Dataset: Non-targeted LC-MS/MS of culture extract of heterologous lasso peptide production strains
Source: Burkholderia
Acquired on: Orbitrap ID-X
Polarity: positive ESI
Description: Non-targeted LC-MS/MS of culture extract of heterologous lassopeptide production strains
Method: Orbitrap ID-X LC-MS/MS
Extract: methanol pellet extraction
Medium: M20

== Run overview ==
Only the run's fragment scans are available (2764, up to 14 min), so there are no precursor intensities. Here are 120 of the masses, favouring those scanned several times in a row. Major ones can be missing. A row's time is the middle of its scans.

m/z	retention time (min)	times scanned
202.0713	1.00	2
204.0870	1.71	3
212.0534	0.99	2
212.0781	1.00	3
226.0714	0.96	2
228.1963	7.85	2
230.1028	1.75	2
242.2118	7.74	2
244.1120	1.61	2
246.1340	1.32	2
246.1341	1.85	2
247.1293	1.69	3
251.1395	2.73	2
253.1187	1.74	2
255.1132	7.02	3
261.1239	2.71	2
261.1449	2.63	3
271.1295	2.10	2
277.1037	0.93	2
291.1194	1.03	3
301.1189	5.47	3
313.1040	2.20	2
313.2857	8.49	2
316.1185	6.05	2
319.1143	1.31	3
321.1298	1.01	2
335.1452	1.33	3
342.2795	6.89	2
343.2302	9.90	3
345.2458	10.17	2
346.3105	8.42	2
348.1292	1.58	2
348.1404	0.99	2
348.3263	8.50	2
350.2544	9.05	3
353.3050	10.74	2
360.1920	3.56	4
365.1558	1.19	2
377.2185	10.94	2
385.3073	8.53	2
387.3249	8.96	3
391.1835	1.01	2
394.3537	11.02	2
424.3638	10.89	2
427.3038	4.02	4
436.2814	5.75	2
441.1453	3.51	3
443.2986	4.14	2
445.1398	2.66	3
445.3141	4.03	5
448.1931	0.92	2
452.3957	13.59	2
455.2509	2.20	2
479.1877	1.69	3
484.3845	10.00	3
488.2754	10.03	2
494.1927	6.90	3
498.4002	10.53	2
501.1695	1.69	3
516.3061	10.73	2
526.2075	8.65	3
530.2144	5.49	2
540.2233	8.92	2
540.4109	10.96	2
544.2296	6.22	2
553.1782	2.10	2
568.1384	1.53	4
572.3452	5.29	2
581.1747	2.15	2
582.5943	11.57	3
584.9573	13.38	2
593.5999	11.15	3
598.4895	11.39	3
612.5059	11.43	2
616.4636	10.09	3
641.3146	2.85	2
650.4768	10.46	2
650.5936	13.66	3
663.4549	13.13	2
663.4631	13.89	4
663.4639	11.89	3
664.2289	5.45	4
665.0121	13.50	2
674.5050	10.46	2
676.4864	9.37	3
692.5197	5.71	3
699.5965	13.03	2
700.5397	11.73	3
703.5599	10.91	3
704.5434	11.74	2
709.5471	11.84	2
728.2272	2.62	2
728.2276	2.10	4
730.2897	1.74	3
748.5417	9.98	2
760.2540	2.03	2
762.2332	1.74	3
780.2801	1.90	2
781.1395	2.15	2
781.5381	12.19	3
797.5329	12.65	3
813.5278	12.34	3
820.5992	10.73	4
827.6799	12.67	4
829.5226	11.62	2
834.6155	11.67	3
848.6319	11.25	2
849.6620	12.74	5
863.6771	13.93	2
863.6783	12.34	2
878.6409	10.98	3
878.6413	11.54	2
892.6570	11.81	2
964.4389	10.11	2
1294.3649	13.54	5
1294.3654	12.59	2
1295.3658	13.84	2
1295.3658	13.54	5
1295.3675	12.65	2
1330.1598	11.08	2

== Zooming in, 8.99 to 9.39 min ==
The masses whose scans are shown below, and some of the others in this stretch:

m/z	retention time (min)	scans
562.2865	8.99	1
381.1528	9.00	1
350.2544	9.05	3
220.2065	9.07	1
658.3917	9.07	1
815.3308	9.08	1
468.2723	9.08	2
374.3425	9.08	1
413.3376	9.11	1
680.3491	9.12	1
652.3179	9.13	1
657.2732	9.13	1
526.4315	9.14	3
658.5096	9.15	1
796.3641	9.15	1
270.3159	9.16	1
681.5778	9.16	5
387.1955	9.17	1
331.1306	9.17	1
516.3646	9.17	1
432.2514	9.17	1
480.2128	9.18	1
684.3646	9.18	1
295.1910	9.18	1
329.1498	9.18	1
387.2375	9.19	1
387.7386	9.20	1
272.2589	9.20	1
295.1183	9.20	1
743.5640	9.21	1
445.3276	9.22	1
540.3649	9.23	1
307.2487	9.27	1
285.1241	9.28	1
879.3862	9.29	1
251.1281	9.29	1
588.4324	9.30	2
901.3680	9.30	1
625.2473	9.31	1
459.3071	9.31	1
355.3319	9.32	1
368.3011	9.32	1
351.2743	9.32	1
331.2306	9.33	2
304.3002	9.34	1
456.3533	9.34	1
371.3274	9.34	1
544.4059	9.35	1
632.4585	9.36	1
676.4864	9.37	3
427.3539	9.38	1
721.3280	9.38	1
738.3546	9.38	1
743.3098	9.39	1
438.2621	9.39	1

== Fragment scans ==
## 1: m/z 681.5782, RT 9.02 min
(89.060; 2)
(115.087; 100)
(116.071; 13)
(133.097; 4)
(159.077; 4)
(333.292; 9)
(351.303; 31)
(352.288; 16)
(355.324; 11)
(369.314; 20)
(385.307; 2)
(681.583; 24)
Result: Tentatively CCCCCCCCCCCCCC(CC(=O)NC(CCCN)C(=O)O)OC(=O)CC(O)CCCCCCCC1CC1CCCCCC or a related isomer (C40H76N2O6, [M+H]+). Class: Carboxylic acids and derivatives.
Candidates for C40H76N2O6 [M+H]+, with the chance of each: CCCCCCCCCCCCCC(CC(=O)NC(CCCN)C(=O)O)OC(=O)CC(O)CCCCCCCC1CC1CCCCCC (0.18); CCCCCCCCCCCCCC(CC(=O)NC(CCCN)C(=O)O)OC(=O)C(O)CCCCCCCCC1CC1CCCCCC (0.18); not listed (0.64)
Fragment ions: 115.087: C5H11N2O+; 116.071: C5H10NO2+; 351.303: C26H39+; 352.288: C24H36N2+•; 355.324: C25H41N+•; 369.314: C26H41O+; 681.583: precursor

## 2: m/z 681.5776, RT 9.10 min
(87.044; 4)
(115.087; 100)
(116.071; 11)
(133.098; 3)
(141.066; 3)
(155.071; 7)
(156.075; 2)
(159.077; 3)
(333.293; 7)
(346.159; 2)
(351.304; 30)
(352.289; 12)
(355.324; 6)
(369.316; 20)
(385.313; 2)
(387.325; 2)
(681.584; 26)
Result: Tentatively CCCCCCCCCCCCCC(CC(=O)NC(CCCN)C(=O)O)OC(=O)CC(O)CCCCCCCC1CC1CCCCCC or a related isomer (C40H76N2O6, [M+H]+). Class: Carboxylic acids and derivatives.
Candidates for C40H76N2O6 [M+H]+, with the chance of each: CCCCCCCCCCCCCC(CC(=O)NC(CCCN)C(=O)O)OC(=O)CC(O)CCCCCCCC1CC1CCCCCC (0.26); CCCCCCCCCCCCCC(CC(=O)NC(CCCN)C(=O)O)OC(=O)C(O)CCCCCCCCC1CC1CCCCCC (0.22); not listed (0.52)
Fragment ions: 115.087: C5H11N2O+; 116.071: C5H10NO2+; 155.071: C8H11O3+; 351.304: C26H39+; 352.289: C24H36N2+•; 369.316: C26H41O+; 681.584: precursor

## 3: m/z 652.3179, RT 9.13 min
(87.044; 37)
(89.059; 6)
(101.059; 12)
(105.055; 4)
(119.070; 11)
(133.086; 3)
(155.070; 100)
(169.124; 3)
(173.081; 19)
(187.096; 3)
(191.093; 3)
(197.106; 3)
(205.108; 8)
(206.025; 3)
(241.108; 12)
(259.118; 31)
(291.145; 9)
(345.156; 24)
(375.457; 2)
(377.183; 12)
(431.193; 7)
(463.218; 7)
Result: Likely formula C29H46O15 ([M+NH4]+, ion C29H50NO15+). Class: Carboxylic acids and derivatives.
Candidates for C29H46O15 [M+NH4]+, with the chance of each: COC(=O)CC(C)OC(=O)CC(C)OC(=O)CC(C)OC(=O)CC(C)OC(=O)CC(C)OC(=O)CC(C)OC(=O)CC(C)O (in silico) (0.15); not listed (0.85)
Fragment ions: 87.044: C4H7O2+; 89.059: C4H9O2+; 101.059: C5H9O2+; 105.055: C4H9O3+; 119.070: C5H11O3+; 155.070: C8H11O3+; 173.081: C8H13O4+; 205.108: C9H17O5+; 241.108: C12H17O5+; 259.118: C12H19O6+; 291.145: C13H23O7+; 345.156: C16H25O8+; 431.193: C20H31O10+; 463.218: C21H35O11+

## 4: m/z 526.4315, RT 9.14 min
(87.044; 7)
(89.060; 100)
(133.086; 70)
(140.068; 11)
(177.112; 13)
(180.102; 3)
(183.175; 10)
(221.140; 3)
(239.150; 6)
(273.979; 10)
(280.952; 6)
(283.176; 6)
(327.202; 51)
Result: Likely formula C27H56O8 ([M+NH4]+, ion C27H60NO8+). Class: Organooxygen compounds.
Candidates for C27H56O8 [M+NH4]+, with the chance of each: CCCCCCCCCCCCCOCCOCCOCCOCCOCCOCCOCCO (0.19); CCCCCCCCCCCC(C)OCCOCCOCCOCCOCCOCCOCCO (in silico) (0.10); not listed (0.71)
Fragment ions: 87.044: C4H7O2+; 183.175: C12H23O+; 239.150: C10H23O6+; 283.176: C12H27O7+; 327.202: C14H31O8+

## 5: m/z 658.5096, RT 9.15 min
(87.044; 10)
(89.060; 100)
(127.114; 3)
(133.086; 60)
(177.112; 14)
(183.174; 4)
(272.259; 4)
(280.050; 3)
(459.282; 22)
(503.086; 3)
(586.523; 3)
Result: Likely formula C33H68O11 ([M+NH4]+, ion C33H72NO11+). Class: Organooxygen compounds.
Candidates for C33H68O11 [M+NH4]+, with the chance of each: C13-Alcohol-10-ethoxylate, CCCCCCCCCCCCCOCCOCCOCCOCCOCCOCCOCCOCCOCCOCCO (0.23); CCCCCCCCCCCC(C)OCCOCCOCCOCCOCCOCCOCCOCCOCCOCCO (0.20); CC(C)CCCCCCCCCCOCCOCCOCCOCCOCCOCCOCCOCCOCCOCCO (0.05); not listed (0.52)
Fragment ions: 87.044: C4H7O2+; 89.060: C4H9O2+; 133.086: C6H13O3+; 177.112: C8H17O4+; 183.174: C12H23O+; 459.282: C20H43O11+

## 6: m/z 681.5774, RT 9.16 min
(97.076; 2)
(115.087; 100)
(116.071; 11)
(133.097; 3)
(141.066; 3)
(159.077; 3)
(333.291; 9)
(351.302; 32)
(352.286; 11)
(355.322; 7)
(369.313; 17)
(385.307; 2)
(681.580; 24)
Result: Tentatively CCCCCCCCCCCCCC(CC(=O)NC(CCCN)C(=O)O)OC(=O)CC(O)CCCCCCCC1CC1CCCCCC or a related isomer (C40H76N2O6, [M+H]+). Class: Carboxylic acids and derivatives.
Candidates for C40H76N2O6 [M+H]+, with the chance of each: CCCCCCCCCCCCCC(CC(=O)NC(CCCN)C(=O)O)OC(=O)CC(O)CCCCCCCC1CC1CCCCCC (0.18); CCCCCCCCCCCCCC(CC(=O)NC(CCCN)C(=O)O)OC(=O)C(O)CCCCCCCCC1CC1CCCCCC (0.18); not listed (0.64)
Fragment ions: 115.087: C5H11N2O+; 116.071: C5H10NO2+; 333.291: C21H37N2O+; 351.302: C21H39N2O2+; 352.286: C21H38NO3+; 355.322: C22H43O3+; 369.313: C21H41N2O3+; 681.580: precursor

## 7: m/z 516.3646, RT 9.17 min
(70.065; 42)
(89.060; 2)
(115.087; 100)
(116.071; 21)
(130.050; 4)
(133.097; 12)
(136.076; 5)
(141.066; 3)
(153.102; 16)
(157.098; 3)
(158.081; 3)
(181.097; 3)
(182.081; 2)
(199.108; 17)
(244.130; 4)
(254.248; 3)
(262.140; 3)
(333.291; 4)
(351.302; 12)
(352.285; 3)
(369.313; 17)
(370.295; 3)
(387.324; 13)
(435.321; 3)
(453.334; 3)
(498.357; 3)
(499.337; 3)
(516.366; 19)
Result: Formula candidates: C26H50N3O7+, score 0.86. Under C26H50N3O7+: assigned product ions: 369.313 C21H41N2O3+, 351.302 C21H39N2O2+, 333.291 C21H37N2O+, 199.108 C9H15N2O3+, 153.102 C8H13N2O+, 136.076 C8H10NO+, 133.097 C5H13N2O2+, 130.050 C5H8NO3+, 116.071 C5H10NO2+, 115.087 C5H11N2O+, 70.065 C4H8N+. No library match. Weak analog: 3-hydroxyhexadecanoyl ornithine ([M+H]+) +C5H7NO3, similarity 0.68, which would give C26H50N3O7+.

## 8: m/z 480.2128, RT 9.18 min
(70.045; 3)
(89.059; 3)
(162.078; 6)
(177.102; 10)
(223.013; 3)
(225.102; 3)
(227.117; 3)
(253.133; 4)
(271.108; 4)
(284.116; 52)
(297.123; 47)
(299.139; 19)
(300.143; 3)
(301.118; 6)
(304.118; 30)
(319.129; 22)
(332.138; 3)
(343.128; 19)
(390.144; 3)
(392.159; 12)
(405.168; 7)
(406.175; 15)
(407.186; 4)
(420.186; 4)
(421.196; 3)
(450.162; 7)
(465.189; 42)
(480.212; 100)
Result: Formula candidates: C26H30N3O6+, score 0.10. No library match.

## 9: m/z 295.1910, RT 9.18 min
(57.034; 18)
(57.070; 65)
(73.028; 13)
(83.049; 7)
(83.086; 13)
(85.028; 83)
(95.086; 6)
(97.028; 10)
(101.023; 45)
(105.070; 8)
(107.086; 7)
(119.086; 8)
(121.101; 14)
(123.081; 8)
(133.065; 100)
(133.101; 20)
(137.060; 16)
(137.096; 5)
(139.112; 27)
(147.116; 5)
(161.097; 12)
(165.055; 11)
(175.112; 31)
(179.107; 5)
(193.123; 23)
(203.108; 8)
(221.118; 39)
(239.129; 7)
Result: Ion formula C17H27O4+; adduct and structure open.
Fragment ions: 57.034: C3H5O+; 57.070: C4H9+; 73.028: C3H5O2+; 83.049: C5H7O+; 83.086: C6H11+; 85.028: C4H5O2+; 95.086: C7H11+; 97.028: C5H5O2+; 101.023: C4H5O3+; 105.070: C8H9+; 107.086: C8H11+; 119.086: C9H11+; 121.101: C9H13+; 123.081: C8H11O+; 133.065: C9H9O+; 133.101: C10H13+; 137.060: C8H9O2+; 137.096: C9H13O+; 139.112: C9H15O+; 147.116: C11H15+; 161.097: C11H13O+; 165.055: C9H9O3+; 175.112: C12H15O+; 179.107: C11H15O2+; 193.123: C12H17O2+; 221.118: C13H17O3+ loss of C4H10O

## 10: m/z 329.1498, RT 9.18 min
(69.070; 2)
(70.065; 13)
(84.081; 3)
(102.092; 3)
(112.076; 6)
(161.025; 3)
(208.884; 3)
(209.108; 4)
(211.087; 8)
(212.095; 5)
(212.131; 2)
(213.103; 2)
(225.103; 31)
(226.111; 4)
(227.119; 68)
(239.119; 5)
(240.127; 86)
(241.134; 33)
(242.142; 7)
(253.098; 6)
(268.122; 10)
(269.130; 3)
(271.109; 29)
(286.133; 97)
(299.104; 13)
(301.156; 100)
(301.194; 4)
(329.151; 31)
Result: By mass alone: 112.076 C6H10NO+, 70.065 C4H8N+. Formula: undetermined. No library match.

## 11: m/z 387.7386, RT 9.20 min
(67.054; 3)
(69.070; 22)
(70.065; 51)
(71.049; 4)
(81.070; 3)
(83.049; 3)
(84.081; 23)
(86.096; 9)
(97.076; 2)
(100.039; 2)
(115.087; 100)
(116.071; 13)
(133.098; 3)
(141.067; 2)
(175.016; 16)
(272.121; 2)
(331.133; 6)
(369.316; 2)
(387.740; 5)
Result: By mass alone: 116.071 C5H10NO2+, 115.087 C5H11N2O+, 86.096 C5H12N+, 84.081 C5H10N+, 70.065 C4H8N+, 69.070 C5H9+. Possible markers: 84.081 (lysine or pipecolate immonium), 70.065 (proline immonium). Formula: undetermined. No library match.

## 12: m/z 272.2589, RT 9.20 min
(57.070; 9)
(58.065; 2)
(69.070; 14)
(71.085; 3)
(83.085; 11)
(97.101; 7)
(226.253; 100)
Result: Tentatively 2-aminohexadecanoic acid, CCCCCCCCCCCCCCC(N)C(=O)O or a related isomer (C16H33NO2, [M+H]+). Class: Carboxylic acids and derivatives.
Fragment ions: 57.070: C4H9+; 69.070: C5H9+; 83.085: C6H11+; 97.101: C7H13+; 226.253: C15H32N+ loss of CH2O2

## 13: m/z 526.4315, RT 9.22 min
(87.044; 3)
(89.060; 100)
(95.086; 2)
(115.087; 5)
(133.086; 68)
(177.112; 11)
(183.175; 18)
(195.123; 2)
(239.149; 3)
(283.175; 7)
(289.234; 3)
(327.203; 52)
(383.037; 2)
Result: Likely formula C27H56O8 ([M+NH4]+, ion C27H60NO8+). Class: Organooxygen compounds.
Candidates for C27H56O8 [M+NH4]+, with the chance of each: CCCCCCCCCCCCCOCCOCCOCCOCCOCCOCCOCCO (0.18); CCCCCCCCCCCC(C)OCCOCCOCCOCCOCCOCCOCCO (in silico) (0.06); not listed (0.76)
Fragment ions: 183.175: C12H23O+; 283.175: C12H27O7+

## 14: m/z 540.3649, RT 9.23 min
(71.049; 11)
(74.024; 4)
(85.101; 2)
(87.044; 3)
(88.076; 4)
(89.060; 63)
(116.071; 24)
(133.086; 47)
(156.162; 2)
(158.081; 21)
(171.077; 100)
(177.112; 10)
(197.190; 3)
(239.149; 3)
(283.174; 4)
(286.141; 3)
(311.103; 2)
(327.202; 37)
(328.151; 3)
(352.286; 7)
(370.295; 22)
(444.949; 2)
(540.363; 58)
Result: By mass alone: 171.077 C7H11N2O3+, 158.081 C7H12NO3+, 133.086 C6H13O3+, 116.071 C5H10NO2+, 89.060 C4H9O2+, 71.049 C4H7O+. Possible markers: 133.086 (polyethylene glycol unit), 89.060 (polyethylene glycol unit). Formula candidates: C28H50N3O7+, score 0.28. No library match.

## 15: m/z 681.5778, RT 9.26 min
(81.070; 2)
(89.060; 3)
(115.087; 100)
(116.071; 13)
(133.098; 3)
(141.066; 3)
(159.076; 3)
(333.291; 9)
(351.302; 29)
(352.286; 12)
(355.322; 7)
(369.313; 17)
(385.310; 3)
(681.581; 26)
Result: Tentatively CCCCCCCCCCCCCC(CC(=O)NC(CCCN)C(=O)O)OC(=O)CC(O)CCCCCCCC1CC1CCCCCC or a related isomer (C40H76N2O6, [M+H]+). Class: Carboxylic acids and derivatives.
Candidates for C40H76N2O6 [M+H]+, with the chance of each: CCCCCCCCCCCCCC(CC(=O)NC(CCCN)C(=O)O)OC(=O)CC(O)CCCCCCCC1CC1CCCCCC (0.18); CCCCCCCCCCCCCC(CC(=O)NC(CCCN)C(=O)O)OC(=O)C(O)CCCCCCCCC1CC1CCCCCC (0.18); not listed (0.64)
Fragment ions: 115.087: C5H11N2O+; 116.071: C5H10NO2+; 333.291: C21H37N2O+; 351.302: C21H39N2O2+; 352.286: C21H38NO3+; 355.322: C22H43O3+; 681.581: precursor

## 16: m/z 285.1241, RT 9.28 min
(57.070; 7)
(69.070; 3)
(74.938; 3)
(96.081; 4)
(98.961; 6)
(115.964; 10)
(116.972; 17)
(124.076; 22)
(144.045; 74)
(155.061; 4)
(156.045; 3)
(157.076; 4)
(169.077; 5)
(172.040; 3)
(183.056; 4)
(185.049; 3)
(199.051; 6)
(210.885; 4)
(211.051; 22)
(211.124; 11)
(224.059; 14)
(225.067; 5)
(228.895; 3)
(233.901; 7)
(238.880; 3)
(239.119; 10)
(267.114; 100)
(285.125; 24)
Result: Ion formula C16H17N2O3+; adduct and structure open. Class: Indoles and derivatives.
Fragment ions: 57.070: C4H9+; 124.076: C7H10NO+; 144.045: C9H6NO+; 157.076: C10H9N2+; 169.077: C11H9N2+; 183.056: C11H7N2O+; 199.051: C11H7N2O2+ loss of C5H10O; 211.051: C12H7N2O2+ loss of C4H10O; 211.124: C14H15N2+ loss of C2H2O3; 224.059: C13H8N2O2+•; 225.067: C13H9N2O2+ loss of C3H8O; 285.125: precursor

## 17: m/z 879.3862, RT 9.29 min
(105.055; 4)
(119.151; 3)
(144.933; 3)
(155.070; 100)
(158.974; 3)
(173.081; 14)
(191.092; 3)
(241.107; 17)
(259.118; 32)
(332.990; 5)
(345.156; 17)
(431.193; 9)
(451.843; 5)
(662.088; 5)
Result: [M+H]+ of C40H62O21; best candidate, uncertain: CC(O)CC(=O)OC(C)CC(=O)OC(C)CC(=O)OC(C)CC(=O)OC(C)CC(=O)OC(C)CC(=O)OC(C)CC(=O)OC(C)CC(=O)OC(C)CC(=O)OC(C)CC(=O)O. Class: Carboxylic acids and derivatives.
Candidates for C40H62O21 [M+H]+, with the chance of each: CC(O)CC(=O)OC(C)CC(=O)OC(C)CC(=O)OC(C)CC(=O)OC(C)CC(=O)OC(C)CC(=O)OC(C)CC(=O)OC(C)CC(=O)OC(C)CC(=O)OC(C)CC(=O)O (0.63); not listed (0.37)
Fragment ions: 105.055: C4H9O3+; 155.070: C8H11O3+; 173.081: C8H13O4+; 241.107: C12H17O5+; 259.118: C12H19O6+; 431.193: C20H31O10+

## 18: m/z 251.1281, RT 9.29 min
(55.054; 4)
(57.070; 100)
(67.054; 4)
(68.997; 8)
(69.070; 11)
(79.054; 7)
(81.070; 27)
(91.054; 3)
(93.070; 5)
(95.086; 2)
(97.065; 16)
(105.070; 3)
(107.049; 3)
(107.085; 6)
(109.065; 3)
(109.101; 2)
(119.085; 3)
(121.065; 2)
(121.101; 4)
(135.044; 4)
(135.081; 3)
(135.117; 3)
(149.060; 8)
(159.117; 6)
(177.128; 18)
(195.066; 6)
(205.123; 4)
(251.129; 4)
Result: Likely formula C14H18O4 ([M+H]+, ion C14H19O4+).
Candidates for C14H18O4 [M+H]+, with the chance of each: 3,6-ditert-butylfuro[3,2-b]furan-2,5-dione, CC(C)(C)C1=C2OC(=O)C(C(C)(C)C)=C2OC1=O (0.10); 1,4-ditert-butylfuro[3,4-c]furan-3,6-dione, CC(C)(C)C1=C2C(=O)OC(C(C)(C)C)=C2C(=O)O1 (0.07); C=CC1(C)COC(=O)C12OC(C(C)CC)=CC2=O (0.06); not listed (0.77)
Fragment ions: 55.054: C4H7+; 57.070: C4H9+; 68.997: C3HO2+; 69.070: C5H9+; 79.054: C6H7+; 81.070: C6H9+; 93.070: C7H9+; 97.065: C6H9O+; 107.085: C8H11+; 135.044: C8H7O2+; 149.060: C9H9O2+; 159.117: C12H15+ loss of C2H4O4; 177.128: C12H17O+ loss of C2H2O3; 195.066: C10H11O4+ loss of C4H8; 251.129: precursor

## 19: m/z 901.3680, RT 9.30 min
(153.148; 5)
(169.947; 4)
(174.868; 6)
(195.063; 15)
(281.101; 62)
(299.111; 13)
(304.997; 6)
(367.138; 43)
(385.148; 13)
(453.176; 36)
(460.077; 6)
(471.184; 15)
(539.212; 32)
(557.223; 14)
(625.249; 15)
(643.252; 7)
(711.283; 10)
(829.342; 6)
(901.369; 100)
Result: Appears at about the same time as scan 17, and the two masses fit one molecule, C40H62O21, as [M+H]+ there and [M+Na]+ here. Likely CC(O)CC(=O)OC(C)CC(=O)OC(C)CC(=O)OC(C)CC(=O)OC(C)CC(=O)OC(C)CC(=O)OC(C)CC(=O)OC(C)CC(=O)OC(C)CC(=O)OC(C)CC(=O)O (C40H62O21, [M+Na]+). Class: Carboxylic acids and derivatives.
Candidates for C40H62O21 [M+Na]+, with the chance of each: CC(O)CC(=O)OC(C)CC(=O)OC(C)CC(=O)OC(C)CC(=O)OC(C)CC(=O)OC(C)CC(=O)OC(C)CC(=O)OC(C)CC(=O)OC(C)CC(=O)OC(C)CC(=O)O (0.75); not listed (0.25)
Fragment ions: 195.063: C8H12NaO4+; 281.101: C14H17O6+; 367.138: C18H23O8+; 453.176: C22H29O10+; 557.223: C26H37O13+; 901.369: precursor

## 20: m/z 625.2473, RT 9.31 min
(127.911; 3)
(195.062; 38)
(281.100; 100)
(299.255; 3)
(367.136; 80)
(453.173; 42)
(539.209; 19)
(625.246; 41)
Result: [M+Na]+ of C28H42O14; best candidate, uncertain: CC1CC(=O)OC(C)CC(=O)OC(C)CC(=O)OC(C)CC(=O)OC(C)CC(=O)OC(C)CC(=O)OC(C)CC(=O)O1.
Candidates for C28H42O14 [M+Na]+, with the chance of each: CC1CC(=O)OC(C)CC(=O)OC(C)CC(=O)OC(C)CC(=O)OC(C)CC(=O)OC(C)CC(=O)OC(C)CC(=O)O1 (0.59); CCC1OC(=O)C(CC)OC(=O)C(CC)OC(=O)C(CC)OC(=O)C(CC)OC(=O)C(CC)OC(=O)C(CC)OC1=O (0.06); not listed (0.35)
Fragment ions: 195.062: C8H12NaO4+; 281.100: C12H18NaO6+; 367.136: C16H24NaO8+; 539.209: C24H36NaO12+ loss of C4H6O2; 625.246: precursor

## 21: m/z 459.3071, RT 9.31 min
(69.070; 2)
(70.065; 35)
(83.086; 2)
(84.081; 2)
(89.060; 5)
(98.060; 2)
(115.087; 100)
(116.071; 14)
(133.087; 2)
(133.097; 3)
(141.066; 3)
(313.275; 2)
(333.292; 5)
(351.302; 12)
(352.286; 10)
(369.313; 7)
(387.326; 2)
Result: Tentative composition C23H43N2O7+.
Fragment ions: 70.065: C4H8N+; 89.060: C4H9O2+; 115.087: C5H11N2O+; 116.071: C5H10NO2+; 352.286: C21H38NO3+

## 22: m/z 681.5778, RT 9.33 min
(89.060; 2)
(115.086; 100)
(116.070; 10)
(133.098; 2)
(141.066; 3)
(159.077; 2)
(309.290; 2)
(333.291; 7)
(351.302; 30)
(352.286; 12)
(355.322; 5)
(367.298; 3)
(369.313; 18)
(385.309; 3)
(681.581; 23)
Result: Tentatively CCCCCCCCCCCCCC(CC(=O)NC(CCCN)C(=O)O)OC(=O)CC(O)CCCCCCCC1CC1CCCCCC or a related isomer (C40H76N2O6, [M+H]+).
Candidates for C40H76N2O6 [M+H]+, with the chance of each: CCCCCCCCCCCCCC(CC(=O)NC(CCCN)C(=O)O)OC(=O)CC(O)CCCCCCCC1CC1CCCCCC (0.26); CCCCCCCCCCCCCC(CC(=O)NC(CCCN)C(=O)O)OC(=O)C(O)CCCCCCCCC1CC1CCCCCC (0.22); not listed (0.52)
Fragment ions: 115.086: C5H11N2O+; 116.070: C5H10NO2+; 333.291: C21H37N2O+; 351.302: C21H39N2O2+; 352.286: C21H38NO3+; 355.322: C22H43O3+; 369.313: C21H41N2O3+; 681.581: precursor

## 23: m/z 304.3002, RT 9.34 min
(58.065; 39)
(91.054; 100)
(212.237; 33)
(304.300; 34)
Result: Benzododecinium, CCCCCCCCCCCC[N+](C)(C)Cc1ccccc1 or a close isomer (C21H38N, [M]+). Class: Benzene and substituted derivatives.
Fragment ions: 58.065: C3H8N+; 91.054: C7H7+; 212.237: C14H30N+ loss of C7H8; 304.300: precursor

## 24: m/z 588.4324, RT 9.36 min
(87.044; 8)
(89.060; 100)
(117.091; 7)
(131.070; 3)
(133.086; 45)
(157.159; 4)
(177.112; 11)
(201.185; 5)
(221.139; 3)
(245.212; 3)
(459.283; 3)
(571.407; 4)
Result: Likely formula C28H58O11 ([M+NH4]+, ion C28H62NO11+). Class: Organooxygen compounds.
Candidates for C28H58O11 [M+NH4]+, with the chance of each: CCCCCCCCOCCOCCOCCOCCOCCOCCOCCOCCOCCOCCO (0.35); CCCCC(CC)COCCOCCOCCOCCOCCOCCOCCOCCOCCOCCO (0.07); not listed (0.58)
Fragment ions: 87.044: C4H7O2+; 89.060: C4H9O2+; 117.091: C6H13O2+; 133.086: C6H13O3+; 177.112: C8H17O4+; 201.185: C12H25O2+; 571.407: C28H59O11+ loss of NH3

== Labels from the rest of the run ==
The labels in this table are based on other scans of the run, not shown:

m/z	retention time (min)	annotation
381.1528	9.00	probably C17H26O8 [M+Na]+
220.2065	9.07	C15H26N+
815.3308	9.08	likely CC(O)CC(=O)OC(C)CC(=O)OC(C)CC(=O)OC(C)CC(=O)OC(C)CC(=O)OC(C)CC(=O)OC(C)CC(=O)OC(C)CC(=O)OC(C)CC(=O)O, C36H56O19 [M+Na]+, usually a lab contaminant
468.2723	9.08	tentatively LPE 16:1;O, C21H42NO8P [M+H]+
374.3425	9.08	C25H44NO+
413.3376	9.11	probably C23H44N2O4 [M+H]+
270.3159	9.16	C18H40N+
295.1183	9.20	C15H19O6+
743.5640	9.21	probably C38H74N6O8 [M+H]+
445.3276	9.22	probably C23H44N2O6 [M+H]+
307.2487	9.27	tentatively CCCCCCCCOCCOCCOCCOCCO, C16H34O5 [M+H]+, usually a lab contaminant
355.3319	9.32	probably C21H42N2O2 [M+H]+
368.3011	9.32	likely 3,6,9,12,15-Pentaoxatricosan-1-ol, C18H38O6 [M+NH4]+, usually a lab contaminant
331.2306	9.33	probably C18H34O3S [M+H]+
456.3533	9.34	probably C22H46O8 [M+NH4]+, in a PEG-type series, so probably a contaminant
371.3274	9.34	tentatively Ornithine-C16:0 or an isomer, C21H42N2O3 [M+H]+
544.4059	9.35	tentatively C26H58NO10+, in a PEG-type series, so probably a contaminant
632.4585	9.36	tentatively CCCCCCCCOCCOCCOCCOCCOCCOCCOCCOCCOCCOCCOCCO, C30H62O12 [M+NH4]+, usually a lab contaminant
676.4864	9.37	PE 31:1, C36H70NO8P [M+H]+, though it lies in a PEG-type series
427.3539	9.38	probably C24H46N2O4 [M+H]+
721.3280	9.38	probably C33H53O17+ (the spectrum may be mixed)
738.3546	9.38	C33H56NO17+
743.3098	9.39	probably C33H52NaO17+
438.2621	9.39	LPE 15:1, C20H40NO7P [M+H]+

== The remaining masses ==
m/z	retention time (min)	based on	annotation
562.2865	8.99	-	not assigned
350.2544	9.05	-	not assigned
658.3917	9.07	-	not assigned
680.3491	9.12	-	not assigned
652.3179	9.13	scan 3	probably C29H46O15 [M+NH4]+
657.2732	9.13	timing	probably [M+Na]+ of the molecule that gives 652.3179 (C29H46O15)
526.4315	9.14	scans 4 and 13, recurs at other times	probably C27H56O8 [M+NH4]+ (perhaps background, or a peak's tail)
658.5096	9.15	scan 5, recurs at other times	probably C33H68O11 [M+NH4]+ (perhaps background, or a peak's tail)
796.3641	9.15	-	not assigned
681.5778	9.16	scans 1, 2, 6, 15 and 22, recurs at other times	tentatively CCCCCCCCCCCCCC(CC(=O)NC(CCCN)C(=O)O)OC(=O)CC(O)CCCCCCCC1CC1CCCCCC or an isomer, C40H76N2O6 [M+H]+ (perhaps background, or a peak's tail)
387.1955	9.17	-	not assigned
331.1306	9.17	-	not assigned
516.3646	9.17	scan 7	not assigned
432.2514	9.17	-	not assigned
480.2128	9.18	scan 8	not assigned
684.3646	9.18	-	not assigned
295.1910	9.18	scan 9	C17H27O4+
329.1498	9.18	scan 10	not assigned
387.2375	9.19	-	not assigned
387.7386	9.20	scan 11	not assigned
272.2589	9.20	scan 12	tentatively 2-aminohexadecanoic acid or an isomer, C16H33NO2 [M+H]+
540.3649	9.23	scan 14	not assigned
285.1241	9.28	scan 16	C16H17N2O3+
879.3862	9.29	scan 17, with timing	probably [M+H]+ of the molecule that gives 901.3680 (C40H62O21)
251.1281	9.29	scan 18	probably C14H18O4 [M+H]+
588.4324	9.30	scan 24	probably C28H58O11 [M+NH4]+, in a PEG-type series, so probably a contaminant
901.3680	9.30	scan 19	likely CC(O)CC(=O)OC(C)CC(=O)OC(C)CC(=O)OC(C)CC(=O)OC(C)CC(=O)OC(C)CC(=O)OC(C)CC(=O)OC(C)CC(=O)OC(C)CC(=O)OC(C)CC(=O)O, C40H62O21 [M+Na]+
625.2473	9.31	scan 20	tentatively CC1CC(=O)OC(C)CC(=O)OC(C)CC(=O)OC(C)CC(=O)OC(C)CC(=O)OC(C)CC(=O)OC(C)CC(=O)O1, C28H42O14 [M+Na]+, usually a lab contaminant
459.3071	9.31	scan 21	tentatively C23H43N2O7+
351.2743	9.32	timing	probably [M+H]+ of the molecule that gives 368.3011 (likely 3,6,9,12,15-Pentaoxatricosan-1-ol), usually a lab contaminant
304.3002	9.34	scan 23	Benzododecinium or an isomer, C21H38N [M]+, usually a lab contaminant

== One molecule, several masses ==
- At 9.13 min, 2 masses probably come from one molecule, C29H46O15: 652.3179 [M+NH4]+ and 657.2732 [M+Na]+.
- At 9.30 min, 2 masses probably come from one molecule, likely CC(O)CC(=O)OC(C)CC(=O)OC(C)CC(=O)OC(C)CC(=O)OC(C)CC(=O)OC(C)CC(=O)OC(C)CC(=O)OC(C)CC(=O)OC(C)CC(=O)OC(C)CC(=O)O (C40H62O21): 901.3680 [M+Na]+ and 879.3862 [M+H]+.
- At 9.32 min, 2 masses probably come from one molecule, likely 3,6,9,12,15-Pentaoxatricosan-1-ol (C18H38O6), usually a lab contaminant: 368.3011 [M+NH4]+ and 351.2743 [M+H]+.